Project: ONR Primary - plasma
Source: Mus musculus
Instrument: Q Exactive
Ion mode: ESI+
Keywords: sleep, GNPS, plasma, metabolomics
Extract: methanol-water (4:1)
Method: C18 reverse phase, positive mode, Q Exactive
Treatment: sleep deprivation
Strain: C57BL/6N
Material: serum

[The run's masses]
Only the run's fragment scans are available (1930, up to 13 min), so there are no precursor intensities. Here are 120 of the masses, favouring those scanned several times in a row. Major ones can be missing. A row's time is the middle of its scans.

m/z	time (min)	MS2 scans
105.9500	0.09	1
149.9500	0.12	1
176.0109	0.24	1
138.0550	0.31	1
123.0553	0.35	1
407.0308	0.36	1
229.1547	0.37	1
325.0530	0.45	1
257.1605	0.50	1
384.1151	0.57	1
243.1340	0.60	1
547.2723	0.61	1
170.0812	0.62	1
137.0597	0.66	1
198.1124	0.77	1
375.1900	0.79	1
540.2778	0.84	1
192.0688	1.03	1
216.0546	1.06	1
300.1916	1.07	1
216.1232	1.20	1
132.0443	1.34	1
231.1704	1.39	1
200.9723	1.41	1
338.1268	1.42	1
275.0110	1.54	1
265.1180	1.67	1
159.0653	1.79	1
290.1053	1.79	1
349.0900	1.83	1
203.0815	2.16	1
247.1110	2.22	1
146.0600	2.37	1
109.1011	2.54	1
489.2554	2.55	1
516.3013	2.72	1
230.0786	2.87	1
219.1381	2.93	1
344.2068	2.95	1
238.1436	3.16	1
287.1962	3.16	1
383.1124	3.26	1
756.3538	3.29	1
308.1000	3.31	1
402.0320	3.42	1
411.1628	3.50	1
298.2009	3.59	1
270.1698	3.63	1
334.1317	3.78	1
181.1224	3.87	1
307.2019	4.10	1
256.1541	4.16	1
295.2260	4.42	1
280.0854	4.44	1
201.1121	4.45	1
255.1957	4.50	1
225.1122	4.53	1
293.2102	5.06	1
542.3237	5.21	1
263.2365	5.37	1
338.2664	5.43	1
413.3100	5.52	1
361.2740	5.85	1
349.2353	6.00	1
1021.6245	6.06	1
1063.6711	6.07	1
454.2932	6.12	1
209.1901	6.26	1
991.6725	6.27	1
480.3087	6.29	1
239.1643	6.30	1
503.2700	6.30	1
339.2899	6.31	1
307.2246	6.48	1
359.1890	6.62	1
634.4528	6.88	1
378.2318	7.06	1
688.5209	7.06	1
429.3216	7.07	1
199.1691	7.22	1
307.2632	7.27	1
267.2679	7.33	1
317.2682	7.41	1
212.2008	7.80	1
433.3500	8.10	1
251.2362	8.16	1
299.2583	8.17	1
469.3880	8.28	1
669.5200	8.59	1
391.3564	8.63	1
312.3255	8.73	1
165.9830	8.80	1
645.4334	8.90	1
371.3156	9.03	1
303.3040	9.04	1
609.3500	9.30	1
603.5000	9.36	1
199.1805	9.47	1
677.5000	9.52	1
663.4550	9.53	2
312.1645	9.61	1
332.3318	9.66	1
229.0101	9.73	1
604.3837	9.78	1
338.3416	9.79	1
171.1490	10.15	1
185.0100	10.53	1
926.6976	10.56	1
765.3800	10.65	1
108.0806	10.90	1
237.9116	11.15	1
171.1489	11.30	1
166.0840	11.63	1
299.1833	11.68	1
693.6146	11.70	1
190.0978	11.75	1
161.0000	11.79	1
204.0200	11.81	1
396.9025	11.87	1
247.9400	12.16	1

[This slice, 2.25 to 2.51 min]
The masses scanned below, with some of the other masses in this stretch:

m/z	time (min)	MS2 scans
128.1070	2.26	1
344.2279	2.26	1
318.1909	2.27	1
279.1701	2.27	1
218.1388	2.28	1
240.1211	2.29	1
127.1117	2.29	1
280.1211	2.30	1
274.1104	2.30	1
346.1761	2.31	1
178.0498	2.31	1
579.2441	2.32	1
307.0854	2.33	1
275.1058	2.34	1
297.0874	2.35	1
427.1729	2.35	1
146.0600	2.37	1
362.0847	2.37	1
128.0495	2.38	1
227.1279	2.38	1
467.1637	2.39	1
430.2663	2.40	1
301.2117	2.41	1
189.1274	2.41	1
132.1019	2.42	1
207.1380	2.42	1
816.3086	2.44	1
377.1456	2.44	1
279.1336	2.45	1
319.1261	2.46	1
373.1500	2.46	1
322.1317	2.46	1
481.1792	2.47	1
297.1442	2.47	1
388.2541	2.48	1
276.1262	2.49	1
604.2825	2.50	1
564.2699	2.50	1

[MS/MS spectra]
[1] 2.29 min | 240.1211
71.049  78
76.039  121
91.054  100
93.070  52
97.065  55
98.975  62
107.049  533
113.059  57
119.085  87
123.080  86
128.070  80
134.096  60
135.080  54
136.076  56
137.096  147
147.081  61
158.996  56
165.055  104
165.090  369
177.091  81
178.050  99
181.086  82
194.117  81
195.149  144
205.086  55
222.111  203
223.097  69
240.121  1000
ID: Likely formula C10H19NO4 ([M+Na]+, ion C10H19NNaO4+). Estimated probability 0.92. Class: Carboxylic acids and derivatives. This ion alone may not settle the call.
Assigned peaks:
240.121 precursor
222.111 C10H17NNaO3+ (H2O lost)
181.086 C10H13O3+
147.081 C10H11O+
137.096 C9H13O+
136.076 C8H10NO+
135.080 C9H11O+
134.096 C9H12N+
128.070 C6H10NO2+
123.080 C8H11O+
119.085 C9H11+
113.059 C6H9O2+
107.049 C7H7O+
97.065 C6H9O+
93.070 C7H9+
91.054 C7H7+
76.039 C2H6NO2+
71.049 C4H7O+

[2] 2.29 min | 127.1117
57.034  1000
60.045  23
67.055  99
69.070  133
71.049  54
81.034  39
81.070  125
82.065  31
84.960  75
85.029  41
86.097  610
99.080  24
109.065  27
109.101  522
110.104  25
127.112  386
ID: Neutral losses: H2O to 109.101, C2H6O to 81.070. Fragments with one fitting formula: 109.101 C8H13+, 86.097 C5H12N+, 81.070 C6H9+, 71.049 C4H7O+, 69.070 C5H9+, 67.055 C5H7+, 57.034 C3H5O+. Possible markers: 86.097 (leucine or isoleucine immonium).

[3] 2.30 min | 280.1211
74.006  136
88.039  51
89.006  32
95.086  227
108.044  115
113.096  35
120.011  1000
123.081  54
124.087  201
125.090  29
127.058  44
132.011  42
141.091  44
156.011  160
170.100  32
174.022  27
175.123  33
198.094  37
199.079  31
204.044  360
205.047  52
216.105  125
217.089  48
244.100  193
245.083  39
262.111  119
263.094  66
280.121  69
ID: Likely formula C11H21NO5S ([M+H]+, ion C11H22NO5S+). Estimated probability 0.84. Class: Carboxylic acids and derivatives.
Candidates for C11H21NO5S [M+H]+, with the chance of each:
CCCCCC(O)C(SCC(N)C(=O)O)C(=O)O (in silico), p=0.15
none of these, p=0.85
Assigned peaks:
280.121 precursor
263.094 C11H19O5S+ (NH3 lost)
262.111 C11H20NO4S+ (H2O lost)
244.100 C11H18NO3S+ (2 H2O lost)
217.089 C10H17O3S+ (CH5NO2 lost)
216.105 C10H18NO2S+ (CH2O2 + H2O lost)
141.091 C8H13O2+
132.011 C4H6NO2S+
127.058 C7H11S+
123.081 C8H11O+
120.011 C3H6NO2S+
108.044 C6H6NO+
95.086 C7H11+
88.039 C3H6NO2+
74.006 C2H4NS+

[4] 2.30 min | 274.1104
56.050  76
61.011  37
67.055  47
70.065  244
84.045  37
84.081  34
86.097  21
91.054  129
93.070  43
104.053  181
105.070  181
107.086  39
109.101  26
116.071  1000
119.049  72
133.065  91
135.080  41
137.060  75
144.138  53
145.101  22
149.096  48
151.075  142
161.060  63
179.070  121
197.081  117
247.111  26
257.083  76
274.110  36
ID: Tentative composition C12H20NO4S+. Estimated probability 0.73.
Assigned peaks:
274.110 precursor
257.083 C12H17O4S+ (NH3 lost)
197.081 C10H13O4+ (C2H7NS lost)
179.070 C10H11O3+
161.060 C10H9O2+
151.075 C9H11O2+
149.096 C10H13O+
144.138 C8H18NO+
137.060 C8H9O2+
135.080 C9H11O+
133.065 C9H9O+
119.049 C8H7O+
116.071 C5H10NO2+
105.070 C8H9+
104.053 C4H10NS+
93.070 C7H9+
91.054 C7H7+
70.065 C4H8N+
67.055 C5H7+
56.050 C3H6N+

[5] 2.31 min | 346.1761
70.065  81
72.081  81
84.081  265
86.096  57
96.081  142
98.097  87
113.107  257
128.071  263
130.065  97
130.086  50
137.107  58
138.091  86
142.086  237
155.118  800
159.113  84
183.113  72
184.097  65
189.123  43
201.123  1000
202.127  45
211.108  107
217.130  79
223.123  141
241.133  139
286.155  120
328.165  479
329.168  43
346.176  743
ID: Tentative composition C18H24N3O4+. Estimated probability 0.70.
Candidates for C18H23N3O4 [M+H]+, with the chance of each:
CC(=O)NC(CCCCNCC(=O)c1c[nH]c2ccccc12)C(=O)O (in silico), p=0.16
none of these, p=0.84
Assigned peaks:
346.176 precursor
328.165 C18H22N3O3+ (H2O lost)
286.155 C16H20N3O2+ (C2H4O2 lost)
241.133 C15H17N2O+
223.123 C15H15N2+
211.108 C10H15N2O3+
201.123 C9H17N2O3+
189.123 C8H17N2O3+
184.097 C9H14NO3+
183.113 C9H15N2O2+
159.113 C7H15N2O2+
155.118 C8H15N2O+
142.086 C7H12NO2+
138.091 C8H12NO+
137.107 C8H13N2+
130.086 C6H12NO2+
130.065 C9H8N+
128.071 C6H10NO2+
113.107 C6H13N2+
98.097 C6H12N+
96.081 C6H10N+
86.096 C5H12N+
84.081 C5H10N+
72.081 C4H10N+
70.065 C4H8N+

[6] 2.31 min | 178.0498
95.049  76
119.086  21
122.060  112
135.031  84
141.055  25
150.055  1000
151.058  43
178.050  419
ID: Composition C9H8NO3+; not identified further. Estimated probability 1.00.
Assigned peaks:
178.050 precursor
150.055 C8H8NO2+ (CO lost)
122.060 C7H8NO+ (C2O2 lost)
95.049 C6H7O+ (C3HNO2 lost)

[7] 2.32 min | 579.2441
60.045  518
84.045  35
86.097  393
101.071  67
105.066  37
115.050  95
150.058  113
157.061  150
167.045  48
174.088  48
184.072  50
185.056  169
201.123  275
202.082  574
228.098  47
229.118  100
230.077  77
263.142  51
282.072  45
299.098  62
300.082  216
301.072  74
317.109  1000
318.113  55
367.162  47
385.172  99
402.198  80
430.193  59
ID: Likely formula C22H38N6O10S ([M+H]+, ion C22H39N6O10S+). Estimated probability 1.00. Class: Carboxylic acids and derivatives.
Assigned peaks:
430.193 C17H28N5O8+
402.198 C16H28N5O7+
385.172 C16H25N4O7+
317.109 C11H17N4O7+
282.072 C11H12N3O6+
230.077 C8H12N3O5+
229.118 C10H17N2O4+
228.098 C9H14N3O4+
202.082 C7H12N3O4+
201.123 C9H17N2O3+
185.056 C7H9N2O4+
184.072 C7H10N3O3+
174.088 C6H12N3O3+
167.045 C7H7N2O3+
157.061 C6H9N2O3+
150.058 C5H12NO2S+
115.050 C4H7N2O2+
101.071 C4H9N2O+
86.097 C5H12N+
60.045 C2H6NO+

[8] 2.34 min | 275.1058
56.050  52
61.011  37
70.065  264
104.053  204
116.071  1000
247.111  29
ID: Likely formula C11H18N2O4S ([M+H]+, ion C11H19N2O4S+). Estimated probability 1.00. Class: Carboxylic acids and derivatives.
Candidates for C11H18N2O4S [M+H]+, with the chance of each:
CSCCC(NC=O)C(=O)N1CCCC1C(=O)O (in silico), p=0.23
none of these, p=0.77
Assigned peaks:
116.071 C5H10NO2+
104.053 C4H10NS+
70.065 C4H8N+
56.050 C3H6N+

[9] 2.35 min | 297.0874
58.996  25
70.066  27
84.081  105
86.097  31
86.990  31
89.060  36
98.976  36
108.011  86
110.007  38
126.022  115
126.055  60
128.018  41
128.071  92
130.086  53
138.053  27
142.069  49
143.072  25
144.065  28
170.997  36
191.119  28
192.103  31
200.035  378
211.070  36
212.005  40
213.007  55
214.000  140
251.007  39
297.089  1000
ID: Elutes with scan 8, and the two masses fit one molecule, C11H18N2O4S, as [M+H]+ there and [M+Na]+ here. The ion is then C11H18N2NaO4S+.
Assigned peaks:
297.089 precursor
211.070 C7H12N2NaO4+ (C4H6S lost)
200.035 C6H11NNaO3S+ (C5H7NO lost)
192.103 C11H14NO2+
191.119 C11H15N2O+
144.065 C6H10NO3+
142.069 C7H12NS+
138.053 C5H9NNaO2+
130.086 C6H12NO2+
128.071 C6H10NO2+
126.055 C6H8NO2+
126.022 C2H8NO3S+
108.011 C2H6NO2S+
98.976 H3O4S+
89.060 C4H9O2+
86.990 C3H3OS+
86.097 C5H12N+
84.081 C5H10N+
70.066 C4H8N+
58.996 C2H3S+

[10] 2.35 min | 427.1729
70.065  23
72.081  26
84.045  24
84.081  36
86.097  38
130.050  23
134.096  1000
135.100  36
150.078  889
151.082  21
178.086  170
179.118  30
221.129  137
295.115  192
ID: Ranked ion formulas (unconfirmed): C20H23N6O5+, score 0.16. Fragments with one fitting formula: 150.078 C6H8N5+, 134.096 C9H12N+.

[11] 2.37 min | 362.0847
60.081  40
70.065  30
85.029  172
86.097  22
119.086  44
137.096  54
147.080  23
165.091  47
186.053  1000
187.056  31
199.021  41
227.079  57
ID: Likely formula C15H17NO8 ([M+Na]+, ion C15H17NNaO8+). This ion alone may not settle the call. Estimated probability 0.78.
Assigned peaks:
199.021 C6H8NaO6+
186.053 C9H9NNaO2+
165.091 C10H13O2+
137.096 C9H13O+
119.086 C9H11+
85.029 C4H5O2+

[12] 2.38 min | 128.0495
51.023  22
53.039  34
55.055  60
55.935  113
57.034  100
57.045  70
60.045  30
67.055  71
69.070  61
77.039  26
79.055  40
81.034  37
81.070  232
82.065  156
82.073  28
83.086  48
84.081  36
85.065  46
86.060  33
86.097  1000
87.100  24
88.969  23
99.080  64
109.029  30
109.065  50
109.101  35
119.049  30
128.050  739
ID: Tentative composition C9H6N+. This ion alone may not settle the call. Some main peaks are unassigned, so the spectrum may be mixed.

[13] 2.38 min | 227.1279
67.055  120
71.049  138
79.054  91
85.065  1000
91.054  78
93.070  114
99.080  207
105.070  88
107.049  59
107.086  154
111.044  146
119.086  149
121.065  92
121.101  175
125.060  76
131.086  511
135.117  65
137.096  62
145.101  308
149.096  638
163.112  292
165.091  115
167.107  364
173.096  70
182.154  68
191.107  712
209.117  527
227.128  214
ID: Formula C12H18O4, ion [M+H]+. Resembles 12-hydroxyjasmonic acid (O=C(O)CC1CCC(=O)C1CC=CCCO) but not peak for peak; possibly an isomer. Compound class: Lipids and lipid-like molecules > Fatty Acyls.
Assigned peaks:
227.128 precursor
209.117 C12H17O3+ (H2O lost)
191.107 C12H15O2+ (2 H2O lost)
173.096 C12H13O+ (3 H2O lost)
167.107 C10H15O2+ (C2H4O2 lost)
165.091 C10H13O2+ (C2H6O2 lost)
163.112 C11H15O+ (CH2O2 + H2O lost)
149.096 C10H13O+ (C2H6O3 lost)
145.101 C11H13+
137.096 C9H13O+ (C3H6O3 lost)
131.086 C10H11+
125.060 C7H9O2+
119.086 C9H11+
111.044 C6H7O2+
105.070 C8H9+
93.070 C7H9+
85.065 C5H9O+
79.054 C6H7+
71.049 C4H7O+
67.055 C5H7+

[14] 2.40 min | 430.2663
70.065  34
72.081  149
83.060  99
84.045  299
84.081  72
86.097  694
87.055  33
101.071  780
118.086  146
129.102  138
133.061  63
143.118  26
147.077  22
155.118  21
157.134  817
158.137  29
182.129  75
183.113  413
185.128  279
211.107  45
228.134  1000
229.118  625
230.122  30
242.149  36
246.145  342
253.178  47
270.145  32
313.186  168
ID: Likely formula C19H35N5O6 ([M+H]+, ion C19H36N5O6+). Estimated probability 0.98.
Candidates for C19H35N5O6 [M+H]+, with the chance of each:
CCC(C)C(N)C(=O)NC(C)C(=O)NC(CCC(N)=O)C(=O)NC(C(=O)O)C(C)C (in silico), p=0.20
none of these, p=0.80
Assigned peaks:
313.186 C14H25N4O4+
246.145 C10H20N3O4+
229.118 C10H17N2O4+
228.134 C10H18N3O3+
211.107 C10H15N2O3+
185.128 C9H17N2O2+
183.113 C9H15N2O2+
182.129 C9H16N3O+
157.134 C8H17N2O+
133.061 C4H9N2O3+
129.102 C6H13N2O+
118.086 C5H12NO2+
101.071 C4H9N2O+
86.097 C5H12N+
84.081 C5H10N+
84.045 C4H6NO+
83.060 C4H7N2+
72.081 C4H10N+

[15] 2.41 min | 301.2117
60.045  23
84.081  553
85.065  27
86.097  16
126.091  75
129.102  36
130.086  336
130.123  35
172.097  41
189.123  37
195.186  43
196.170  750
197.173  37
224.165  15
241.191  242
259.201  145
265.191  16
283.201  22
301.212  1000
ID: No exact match. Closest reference: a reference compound, CCCNCCCCC(NC(C)=O)C(=O)O ([M+H]+ 231.1703), shifted by +70.0419 (+C4H6O). Ion C15H29N2O4+, neutral C15H28N2O4. The formula is firmer than the structure.
Assigned peaks:
301.212 precursor
283.201 C15H27N2O3+ (H2O lost)
265.191 C15H25N2O2+ (2 H2O lost)
259.201 C13H27N2O3+ (C2H2O lost)
241.191 C13H25N2O2+ (C2H4O2 lost)
224.165 C13H22NO2+ (C2H7NO2 lost)
196.170 C12H22NO+
172.097 C8H14NO3+
130.086 C6H12NO2+
126.091 C7H12NO+
86.097 C5H12N+
85.065 C5H9O+
84.081 C5H10N+

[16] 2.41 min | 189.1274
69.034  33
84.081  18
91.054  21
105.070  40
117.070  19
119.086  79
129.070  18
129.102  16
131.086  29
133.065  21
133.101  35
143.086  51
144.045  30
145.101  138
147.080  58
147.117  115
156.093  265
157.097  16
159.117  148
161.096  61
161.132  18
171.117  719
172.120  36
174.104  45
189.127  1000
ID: Composition C13H17O+; not identified further. Estimated probability 1.00.
Assigned peaks:
189.127 precursor
171.117 C13H15+ (H2O lost)
161.096 C11H13O+ (C2H4 lost)
159.117 C12H15+ (CH2O lost)
156.093 C12H12+•
147.117 C11H15+ (C2H2O lost)
147.080 C10H11O+ (C3H6 lost)
145.101 C11H13+ (C2H4O lost)
143.086 C11H11+ (C2H6O lost)
133.101 C10H13+ (C3H4O lost)
131.086 C10H11+ (C3H6O lost)
119.086 C9H11+ (C4H6O lost)
105.070 C8H9+ (C5H8O lost)
69.034 C4H5O+

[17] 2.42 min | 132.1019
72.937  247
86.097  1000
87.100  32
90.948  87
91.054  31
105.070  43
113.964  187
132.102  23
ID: Tentatively Isoleucine, CCC(C)C(N)C(=O)O or a related isomer (C6H13NO2, [M+H]+). Estimated probability 0.60. Class: Carboxylic acids and derivatives.
Assigned peaks:
132.102 precursor
86.097 C5H12N+ (CH2O2 lost)

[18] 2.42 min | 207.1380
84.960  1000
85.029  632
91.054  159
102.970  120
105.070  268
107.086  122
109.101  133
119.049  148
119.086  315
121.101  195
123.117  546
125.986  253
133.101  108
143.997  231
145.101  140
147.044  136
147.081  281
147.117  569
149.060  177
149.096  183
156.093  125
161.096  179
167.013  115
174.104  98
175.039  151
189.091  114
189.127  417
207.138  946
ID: Likely formula C13H18O2 ([M+H]+, ion C13H19O2+). Estimated probability 0.85.
Assigned peaks:
207.138 precursor
189.127 C13H17O+ (H2O lost)
161.096 C11H13O+ (C2H6O lost)
156.093 C12H12+•
149.096 C10H13O+ (C3H6O lost)
149.060 C9H9O2+ (C4H10 lost)
147.117 C11H15+ (C2H4O2 lost)
147.081 C10H11O+ (C3H8O lost)
145.101 C11H13+ (C2H6O2 lost)
133.101 C10H13+ (C3H6O2 lost)
123.117 C9H15+ (C4H4O2 lost)
121.101 C9H13+ (C4H6O2 lost)
119.086 C9H11+ (C4H8O2 lost)
119.049 C8H7O+ (C5H12O lost)
109.101 C8H13+ (C5H6O2 lost)
107.086 C8H11+
105.070 C8H9+
91.054 C7H7+
85.029 C4H5O2+

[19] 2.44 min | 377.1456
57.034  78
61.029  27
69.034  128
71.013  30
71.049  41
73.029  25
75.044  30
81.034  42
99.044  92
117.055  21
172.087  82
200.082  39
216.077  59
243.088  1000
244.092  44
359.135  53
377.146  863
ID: [M+H]+, C17H20N4O6, Cc1cc2nc3c(O)nc(=O)nc-3n(CC(O)C(O)C(O)CO)c2cc1C, Riboflavin [level 2]. Compound class: Pteridines and derivatives.
Assigned peaks:
377.146 precursor
359.135 C17H19N4O5+ (H2O lost)
243.088 C12H11N4O2+ from *n1c2nc(=O)nc(O)c-2nc2cc(C)c(C)cc21
216.077 C11H10N3O2+
200.082 C11H10N3O+
172.087 C10H10N3+
117.055 C5H9O3+
99.044 C5H7O2+
81.034 C5H5O+
75.044 C3H7O2+
73.029 C3H5O2+
71.049 C4H7O+
71.013 C3H3O2+
69.034 C4H5O+
61.029 C2H5O2+
57.034 C3H5O+

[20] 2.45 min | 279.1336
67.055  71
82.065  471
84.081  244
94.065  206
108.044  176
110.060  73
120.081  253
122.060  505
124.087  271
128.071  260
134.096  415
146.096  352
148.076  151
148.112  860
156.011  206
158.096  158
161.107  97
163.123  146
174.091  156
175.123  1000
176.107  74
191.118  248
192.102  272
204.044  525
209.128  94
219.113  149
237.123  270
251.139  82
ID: Tentative composition C14H19N2O4+. Estimated probability 0.52.
Assigned peaks:
251.139 C13H19N2O3+ (CO lost)
237.123 C12H17N2O3+ (C2H2O lost)
219.113 C12H15N2O2+ (C2H4O2 lost)
209.128 C11H17N2O2+ (C3H2O2 lost)
192.102 C11H14NO2+ (C3H5NO2 lost)
191.118 C11H15N2O+ (C3H4O3 lost)
176.107 C11H14NO+
175.123 C11H15N2+
174.091 C11H12NO+
163.123 C10H15N2+
161.107 C10H13N2+
158.096 C11H12N+
148.112 C10H14N+
148.076 C9H10NO+
146.096 C10H12N+
134.096 C9H12N+
128.071 C6H10NO2+
122.060 C7H8NO+
120.081 C8H10N+
110.060 C6H8NO+
108.044 C6H6NO+
94.065 C6H8N+
84.081 C5H10N+
82.065 C5H8N+
67.055 C5H7+

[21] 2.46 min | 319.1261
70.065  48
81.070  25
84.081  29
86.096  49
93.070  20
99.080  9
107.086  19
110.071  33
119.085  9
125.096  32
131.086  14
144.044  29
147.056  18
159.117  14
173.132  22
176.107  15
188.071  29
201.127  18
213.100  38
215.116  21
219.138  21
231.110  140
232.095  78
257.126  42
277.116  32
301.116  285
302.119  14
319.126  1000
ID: Tentative composition C14H20N2NaO5+. Estimated probability 0.80.
Assigned peaks:
319.126 precursor
301.116 C14H18N2NaO4+ (H2O lost)
277.116 C12H18N2NaO4+ (C2H2O lost)
257.126 C13H18N2NaO2+ (CH2O3 lost)
232.095 C11H15NNaO3+ (C3H5NO2 lost)
231.110 C11H16N2NaO2+ (C3H4O3 lost)
215.116 C11H16N2NaO+
213.100 C11H14N2NaO+
188.071 C11H10NO2+
176.107 C11H14NO+
173.132 C13H17+
159.117 C12H15+
147.056 C8H7N2O+
144.044 C9H6NO+
131.086 C10H11+
125.096 C8H13O+
107.086 C8H11+
93.070 C7H9+
86.096 C5H12N+
84.081 C5H10N+
81.070 C6H9+
70.065 C4H8N+

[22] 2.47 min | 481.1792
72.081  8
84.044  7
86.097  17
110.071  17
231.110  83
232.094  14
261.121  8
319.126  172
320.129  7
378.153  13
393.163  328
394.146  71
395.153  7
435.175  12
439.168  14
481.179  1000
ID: Likely formula C20H30N2O10 ([M+Na]+, ion C20H30N2NaO10+). Estimated probability 0.87.
Assigned peaks:
481.179 precursor
439.168 C18H28N2NaO9+ (C2H2O lost)
394.146 C17H25NNaO8+ (C3H5NO2 lost)
393.163 C17H26N2NaO7+ (C3H4O3 lost)
319.126 C14H20N2NaO5+
232.094 C11H15NNaO3+
231.110 C11H16N2NaO2+
86.097 C5H12N+

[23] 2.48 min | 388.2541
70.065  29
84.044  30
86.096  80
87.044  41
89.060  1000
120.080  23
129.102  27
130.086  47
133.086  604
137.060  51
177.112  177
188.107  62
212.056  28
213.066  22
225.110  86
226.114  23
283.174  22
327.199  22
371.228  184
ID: [M+NH4]+ of C16H34O9, probably Octaethylene glycol, OCCOCCOCCOCCOCCOCCOCCOCCO. Estimated probability 0.89. Class: Organooxygen compounds.
Candidates for C16H34O9 [M+NH4]+, with the chance of each:
Octaethylene glycol, OCCOCCOCCOCCOCCOCCOCCOCCO, p=0.89
none of these, p=0.11
Assigned peaks:
371.228 C16H35O9+ (NH3 lost)
188.107 C12H14NO+
177.112 C8H17O4+ from *CCOCCOCCOCCO
137.060 C8H9O2+
133.086 C6H13O3+ from *CCOCCOCCO
89.060 C4H9O2+ from *CCOCCO
87.044 C4H7O2+

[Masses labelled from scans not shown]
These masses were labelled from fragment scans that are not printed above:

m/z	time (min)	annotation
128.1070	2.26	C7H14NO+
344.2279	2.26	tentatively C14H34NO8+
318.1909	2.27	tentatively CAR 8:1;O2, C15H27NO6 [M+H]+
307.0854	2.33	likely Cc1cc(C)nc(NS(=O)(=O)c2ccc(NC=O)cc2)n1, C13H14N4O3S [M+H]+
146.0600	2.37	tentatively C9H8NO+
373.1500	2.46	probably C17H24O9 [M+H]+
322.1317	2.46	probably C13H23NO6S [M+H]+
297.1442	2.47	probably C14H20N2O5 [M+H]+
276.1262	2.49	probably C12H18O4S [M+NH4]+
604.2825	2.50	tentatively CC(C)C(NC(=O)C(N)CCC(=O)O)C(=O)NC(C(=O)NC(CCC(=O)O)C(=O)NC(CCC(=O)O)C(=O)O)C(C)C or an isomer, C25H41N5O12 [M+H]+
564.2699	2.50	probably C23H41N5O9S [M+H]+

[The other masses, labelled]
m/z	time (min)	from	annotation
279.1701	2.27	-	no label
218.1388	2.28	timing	probably [M+H]+ of the molecule that gives 240.1211 (C10H19NO4)
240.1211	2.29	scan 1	probably C10H19NO4 [M+Na]+
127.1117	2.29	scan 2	no label
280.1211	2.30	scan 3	probably C11H21NO5S [M+H]+
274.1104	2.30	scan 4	tentatively C12H20NO4S+
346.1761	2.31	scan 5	tentatively C18H24N3O4+
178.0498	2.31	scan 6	C9H8NO3+
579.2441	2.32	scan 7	probably C22H38N6O10S [M+H]+
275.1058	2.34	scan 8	probably C11H18N2O4S [M+H]+
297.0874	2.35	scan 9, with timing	probably [M+Na]+ of the molecule that gives 275.1058 (C11H18N2O4S)
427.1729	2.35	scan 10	no label
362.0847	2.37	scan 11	probably C15H17NO8 [M+Na]+
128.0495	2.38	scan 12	tentatively C9H6N+ (the spectrum may be mixed)
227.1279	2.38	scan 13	tentatively 12-hydroxyjasmonic acid or an isomer, C12H18O4 [M+H]+
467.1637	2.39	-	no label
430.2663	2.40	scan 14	probably C19H35N5O6 [M+H]+
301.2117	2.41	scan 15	probably C15H28N2O4 [M+H]+
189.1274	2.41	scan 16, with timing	probably [M+H-H2O]+ of the molecule that gives 207.1380 (C13H18O2)
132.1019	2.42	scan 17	tentatively Isoleucine or an isomer, C6H13NO2 [M+H]+
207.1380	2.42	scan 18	probably C13H18O2 [M+H]+
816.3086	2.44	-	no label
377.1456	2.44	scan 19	putatively Riboflavin, C17H20N4O6 [M+H]+
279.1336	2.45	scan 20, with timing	probably [M+H-H2O]+ of the molecule that gives 297.1442 (C14H20N2O5)
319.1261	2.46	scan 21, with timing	probably [M+Na]+ of the molecule that gives 297.1442 (C14H20N2O5)
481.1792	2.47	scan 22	probably C20H30N2O10 [M+Na]+
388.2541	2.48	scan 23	likely Octaethylene glycol, C16H34O9 [M+NH4]+, usually a lab contaminant

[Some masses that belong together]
- At 2.29 min, 2 masses probably come from one molecule, C10H19NO4: 240.1211 [M+Na]+ and 218.1388 [M+H]+.
- At 2.34 min, 2 masses probably come from one molecule, C11H18N2O4S: 275.1058 [M+H]+ and 297.0874 [M+Na]+.
- At 2.42 min, 2 masses probably come from one molecule, C13H18O2: 207.1380 [M+H]+ and 189.1274 [M+H-H2O]+.
- At 2.47 min, 3 masses probably come from one molecule, C14H20N2O5: 297.1442 [M+H]+, 319.1261 [M+Na]+ and 279.1336 [M+H-H2O]+.